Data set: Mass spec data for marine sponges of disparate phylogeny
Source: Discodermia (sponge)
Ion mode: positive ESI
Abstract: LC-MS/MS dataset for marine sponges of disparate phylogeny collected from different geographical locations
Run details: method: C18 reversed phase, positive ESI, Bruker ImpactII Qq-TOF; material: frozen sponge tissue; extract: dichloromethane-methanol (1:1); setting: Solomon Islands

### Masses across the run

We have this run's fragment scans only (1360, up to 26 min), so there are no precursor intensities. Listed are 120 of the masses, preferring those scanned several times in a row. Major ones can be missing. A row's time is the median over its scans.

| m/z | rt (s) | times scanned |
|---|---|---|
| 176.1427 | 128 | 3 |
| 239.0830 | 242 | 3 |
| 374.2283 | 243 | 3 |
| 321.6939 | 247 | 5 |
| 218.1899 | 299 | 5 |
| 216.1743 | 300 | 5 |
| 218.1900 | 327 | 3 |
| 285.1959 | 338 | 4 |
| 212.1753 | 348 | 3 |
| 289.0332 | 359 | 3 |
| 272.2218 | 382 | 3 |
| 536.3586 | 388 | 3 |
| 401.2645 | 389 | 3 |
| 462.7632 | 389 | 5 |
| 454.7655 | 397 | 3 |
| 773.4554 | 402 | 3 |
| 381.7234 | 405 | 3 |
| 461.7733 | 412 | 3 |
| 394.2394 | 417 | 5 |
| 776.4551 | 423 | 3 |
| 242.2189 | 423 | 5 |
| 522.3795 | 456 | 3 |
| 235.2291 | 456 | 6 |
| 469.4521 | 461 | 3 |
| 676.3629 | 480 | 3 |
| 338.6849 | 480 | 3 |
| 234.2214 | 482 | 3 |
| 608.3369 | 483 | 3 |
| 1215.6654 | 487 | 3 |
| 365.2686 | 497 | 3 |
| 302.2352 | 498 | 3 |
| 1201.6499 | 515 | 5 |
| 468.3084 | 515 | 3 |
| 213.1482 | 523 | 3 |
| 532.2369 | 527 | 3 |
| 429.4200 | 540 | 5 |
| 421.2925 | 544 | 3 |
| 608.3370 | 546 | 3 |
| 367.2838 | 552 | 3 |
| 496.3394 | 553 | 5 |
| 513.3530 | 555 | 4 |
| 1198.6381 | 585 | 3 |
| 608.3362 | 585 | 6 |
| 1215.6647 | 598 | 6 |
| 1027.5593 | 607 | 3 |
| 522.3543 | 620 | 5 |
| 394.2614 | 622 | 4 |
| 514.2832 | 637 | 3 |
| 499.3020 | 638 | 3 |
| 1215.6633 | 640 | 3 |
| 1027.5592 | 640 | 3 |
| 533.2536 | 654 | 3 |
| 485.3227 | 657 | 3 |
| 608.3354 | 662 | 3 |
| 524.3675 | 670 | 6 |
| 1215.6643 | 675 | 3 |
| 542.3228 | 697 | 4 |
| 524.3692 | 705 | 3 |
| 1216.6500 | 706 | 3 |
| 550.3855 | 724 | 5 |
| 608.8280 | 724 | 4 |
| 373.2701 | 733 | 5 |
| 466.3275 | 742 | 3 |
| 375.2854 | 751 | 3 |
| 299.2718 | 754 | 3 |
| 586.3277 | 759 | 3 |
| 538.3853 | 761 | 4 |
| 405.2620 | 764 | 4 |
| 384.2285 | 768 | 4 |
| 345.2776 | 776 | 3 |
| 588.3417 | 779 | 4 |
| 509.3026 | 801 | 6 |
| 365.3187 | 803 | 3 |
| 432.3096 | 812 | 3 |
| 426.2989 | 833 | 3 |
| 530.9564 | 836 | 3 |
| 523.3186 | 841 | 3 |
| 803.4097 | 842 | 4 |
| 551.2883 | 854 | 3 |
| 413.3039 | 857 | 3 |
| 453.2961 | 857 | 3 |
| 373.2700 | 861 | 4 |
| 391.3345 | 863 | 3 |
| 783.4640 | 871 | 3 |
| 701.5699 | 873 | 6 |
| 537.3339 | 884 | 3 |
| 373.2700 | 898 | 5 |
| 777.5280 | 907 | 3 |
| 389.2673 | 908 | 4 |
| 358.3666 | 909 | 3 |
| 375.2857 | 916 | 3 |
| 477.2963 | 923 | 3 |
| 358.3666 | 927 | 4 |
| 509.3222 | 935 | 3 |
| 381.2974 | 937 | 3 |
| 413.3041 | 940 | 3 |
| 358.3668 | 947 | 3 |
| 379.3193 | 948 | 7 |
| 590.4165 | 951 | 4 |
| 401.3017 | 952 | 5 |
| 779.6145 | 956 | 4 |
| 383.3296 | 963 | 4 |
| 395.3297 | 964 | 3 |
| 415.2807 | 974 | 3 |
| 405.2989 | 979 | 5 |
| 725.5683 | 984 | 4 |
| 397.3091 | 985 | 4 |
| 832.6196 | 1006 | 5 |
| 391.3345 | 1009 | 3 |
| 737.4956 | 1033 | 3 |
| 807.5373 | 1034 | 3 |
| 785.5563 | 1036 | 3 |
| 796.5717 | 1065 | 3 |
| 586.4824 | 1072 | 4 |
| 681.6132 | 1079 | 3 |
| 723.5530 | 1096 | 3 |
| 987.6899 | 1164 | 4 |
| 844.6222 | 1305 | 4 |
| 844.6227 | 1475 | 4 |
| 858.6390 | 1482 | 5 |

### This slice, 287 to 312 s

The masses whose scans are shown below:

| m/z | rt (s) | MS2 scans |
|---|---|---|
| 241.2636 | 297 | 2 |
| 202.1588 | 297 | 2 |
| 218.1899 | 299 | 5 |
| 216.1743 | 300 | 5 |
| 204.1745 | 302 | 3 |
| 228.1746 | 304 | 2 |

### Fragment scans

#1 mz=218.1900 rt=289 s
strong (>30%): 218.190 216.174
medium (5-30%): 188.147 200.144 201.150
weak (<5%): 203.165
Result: Ion formula C15H24N+; adduct and structure open.

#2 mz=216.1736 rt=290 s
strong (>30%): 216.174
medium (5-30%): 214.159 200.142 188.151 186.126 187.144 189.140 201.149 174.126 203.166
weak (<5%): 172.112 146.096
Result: Likely formula C15H21N ([M+H]+, ion C15H22N+).

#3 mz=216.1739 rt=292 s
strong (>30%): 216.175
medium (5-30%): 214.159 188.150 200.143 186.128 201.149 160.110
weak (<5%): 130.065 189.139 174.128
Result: Likely formula C15H21N ([M+H]+, ion C15H22N+).

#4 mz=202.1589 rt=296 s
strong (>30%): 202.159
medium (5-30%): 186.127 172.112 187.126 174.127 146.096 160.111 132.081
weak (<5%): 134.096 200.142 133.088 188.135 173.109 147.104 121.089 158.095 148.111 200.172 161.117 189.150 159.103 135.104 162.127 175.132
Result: Ion formula C14H20N+; adduct and structure open. Confidence 0.96.
Assigned peaks: 121.089 C8H11N+• | 132.081 C9H10N+ loss of C5H10 | 134.096 C9H12N+ loss of C5H8 | 135.104 C9H13N+• | 146.096 C10H12N+ loss of C4H8 | 147.104 C10H13N+• | 148.111 C10H14N+ loss of C4H6 | 158.095 C11H12N+ loss of C3H8 | 159.103 C11H13N+• | 160.111 C11H14N+ loss of C3H6 | 162.127 C11H16N+ loss of C3H4 | 172.112 C12H14N+ loss of C2H6 | 174.127 C12H16N+ loss of C2H4 | 186.127 C13H16N+ loss of CH4 | 189.150 C13H19N+• | 202.159 C14H20N+ precursor

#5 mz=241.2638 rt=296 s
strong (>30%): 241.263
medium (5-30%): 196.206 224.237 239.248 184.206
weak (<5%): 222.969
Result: Likely formula C15H32N2 ([M+H]+, ion C15H33N2+). Confidence 0.89.
Assigned peaks: 184.206 C12H26N+ loss of C3H7N | 196.206 C13H26N+ loss of C2H7N | 224.237 C15H30N+ loss of NH3 | 241.263 C15H33N2+ precursor

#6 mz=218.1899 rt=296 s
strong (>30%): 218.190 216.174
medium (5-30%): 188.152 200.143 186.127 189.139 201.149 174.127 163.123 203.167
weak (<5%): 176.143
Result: Ion formula C15H24N+; adduct and structure open.

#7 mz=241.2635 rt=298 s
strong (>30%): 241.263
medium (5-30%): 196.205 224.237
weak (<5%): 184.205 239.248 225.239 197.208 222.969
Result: Likely formula C15H32N2 ([M+H]+, ion C15H33N2+). Confidence 0.96.
Assigned peaks: 184.205 C12H26N+ loss of C3H7N | 196.205 C13H26N+ loss of C2H7N | 224.237 C15H30N+ loss of NH3 | 241.263 C15H33N2+ precursor
Possible structures for C15H32N2 [M+H]+ (probability): 0.15 3-(azacyclotridec-1-yl)propan-1-amine, NCCCN1CCCCCCCCCCCC1 | 0.09 C=CCCCCCCCCCCNCCCN (in silico) | 0.76 not listed

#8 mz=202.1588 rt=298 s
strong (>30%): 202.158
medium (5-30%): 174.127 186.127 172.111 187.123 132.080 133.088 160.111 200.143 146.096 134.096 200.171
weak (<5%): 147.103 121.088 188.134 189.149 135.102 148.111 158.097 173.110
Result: Ion formula C14H20N+; adduct and structure open. Confidence 0.96.
Assigned peaks: 121.088 C8H11N+• | 132.080 C9H10N+ loss of C5H10 | 134.096 C9H12N+ loss of C5H8 | 146.096 C10H12N+ loss of C4H8 | 147.103 C10H13N+• | 148.111 C10H14N+ loss of C4H6 | 158.097 C11H12N+ loss of C3H8 | 160.111 C11H14N+ loss of C3H6 | 172.111 C12H14N+ loss of C2H6 | 174.127 C12H16N+ loss of C2H4 | 186.127 C13H16N+ loss of CH4 | 202.158 C14H20N+ precursor

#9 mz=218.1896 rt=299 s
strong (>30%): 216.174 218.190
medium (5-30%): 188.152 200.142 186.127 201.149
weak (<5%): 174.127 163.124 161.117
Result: Ion formula C15H24N+; adduct and structure open. This scan alone may not settle the call.

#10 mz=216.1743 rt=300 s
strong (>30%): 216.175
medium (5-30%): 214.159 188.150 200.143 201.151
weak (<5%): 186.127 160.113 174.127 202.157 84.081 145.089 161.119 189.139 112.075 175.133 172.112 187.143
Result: Likely formula C15H21N ([M+H]+, ion C15H22N+).

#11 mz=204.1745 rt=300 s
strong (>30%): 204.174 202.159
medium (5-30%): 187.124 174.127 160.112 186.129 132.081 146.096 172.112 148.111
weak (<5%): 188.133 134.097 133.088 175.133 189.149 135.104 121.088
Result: Ion formula C14H22N+; adduct and structure open.

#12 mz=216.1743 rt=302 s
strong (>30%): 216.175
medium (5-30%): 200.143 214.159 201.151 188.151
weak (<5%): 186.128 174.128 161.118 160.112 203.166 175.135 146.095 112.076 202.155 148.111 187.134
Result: Likely formula C15H21N ([M+H]+, ion C15H22N+). Confidence 0.87.
Assigned peaks: 146.095 C10H12N+ loss of C5H10 | 148.111 C10H14N+ loss of C5H8 | 160.112 C11H14N+ loss of C4H8 | 161.118 C11H15N+• | 174.128 C12H16N+ loss of C3H6 | 175.135 C12H17N+• | 186.128 C13H16N+ loss of C2H6 | 200.143 C14H18N+ loss of CH4 | 201.151 C14H19N+• | 203.166 C14H21N+• | 216.175 C15H22N+ precursor

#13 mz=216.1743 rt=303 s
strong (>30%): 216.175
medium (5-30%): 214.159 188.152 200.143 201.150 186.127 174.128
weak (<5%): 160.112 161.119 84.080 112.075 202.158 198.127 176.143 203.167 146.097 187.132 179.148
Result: Likely formula C15H21N ([M+H]+, ion C15H22N+). Confidence 0.87.
Assigned peaks: 84.080 C5H10N+ | 160.112 C11H14N+ loss of C4H8 | 161.119 C11H15N+• | 174.128 C12H16N+ loss of C3H6 | 176.143 C12H18N+ loss of C3H4 | 186.127 C13H16N+ loss of C2H6 | 200.143 C14H18N+ loss of CH4 | 201.150 C14H19N+• | 202.158 C14H20N+ loss of CH2 | 203.167 C14H21N+• | 216.175 C15H22N+ precursor

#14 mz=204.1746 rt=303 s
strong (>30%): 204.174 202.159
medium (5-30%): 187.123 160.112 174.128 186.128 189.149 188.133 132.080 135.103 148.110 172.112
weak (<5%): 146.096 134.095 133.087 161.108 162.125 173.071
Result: Ion formula C14H22N+; adduct and structure open.

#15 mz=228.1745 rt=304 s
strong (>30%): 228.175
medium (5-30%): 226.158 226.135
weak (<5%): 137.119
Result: Likely formula C16H21N ([M+H]+, ion C16H22N+).

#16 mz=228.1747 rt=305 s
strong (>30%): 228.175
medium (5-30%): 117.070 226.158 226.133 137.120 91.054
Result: Likely formula C16H21N ([M+H]+, ion C16H22N+). Confidence 0.73.
Assigned peaks: 91.054 C7H7+ | 117.070 C9H9+ | 228.175 C16H22N+ precursor

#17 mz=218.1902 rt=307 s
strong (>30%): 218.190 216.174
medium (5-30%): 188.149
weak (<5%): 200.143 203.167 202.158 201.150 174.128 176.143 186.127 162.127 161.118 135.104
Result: Ion formula C15H24N+; adduct and structure open.

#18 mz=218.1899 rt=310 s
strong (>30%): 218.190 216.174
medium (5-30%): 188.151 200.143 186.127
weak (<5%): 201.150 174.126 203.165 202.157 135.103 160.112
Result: Ion formula C15H24N+; adduct and structure open.

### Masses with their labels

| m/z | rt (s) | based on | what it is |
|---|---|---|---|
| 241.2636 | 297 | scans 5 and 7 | probably C15H32N2 [M+H]+ |
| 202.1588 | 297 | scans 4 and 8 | C14H20N+ |
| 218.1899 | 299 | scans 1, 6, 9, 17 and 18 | probably C15H24N+ |
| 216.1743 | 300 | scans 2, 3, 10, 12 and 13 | probably C15H21N [M+H]+ |
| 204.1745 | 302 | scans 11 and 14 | probably C14H22N+ |
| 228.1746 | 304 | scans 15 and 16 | probably C16H21N [M+H]+ |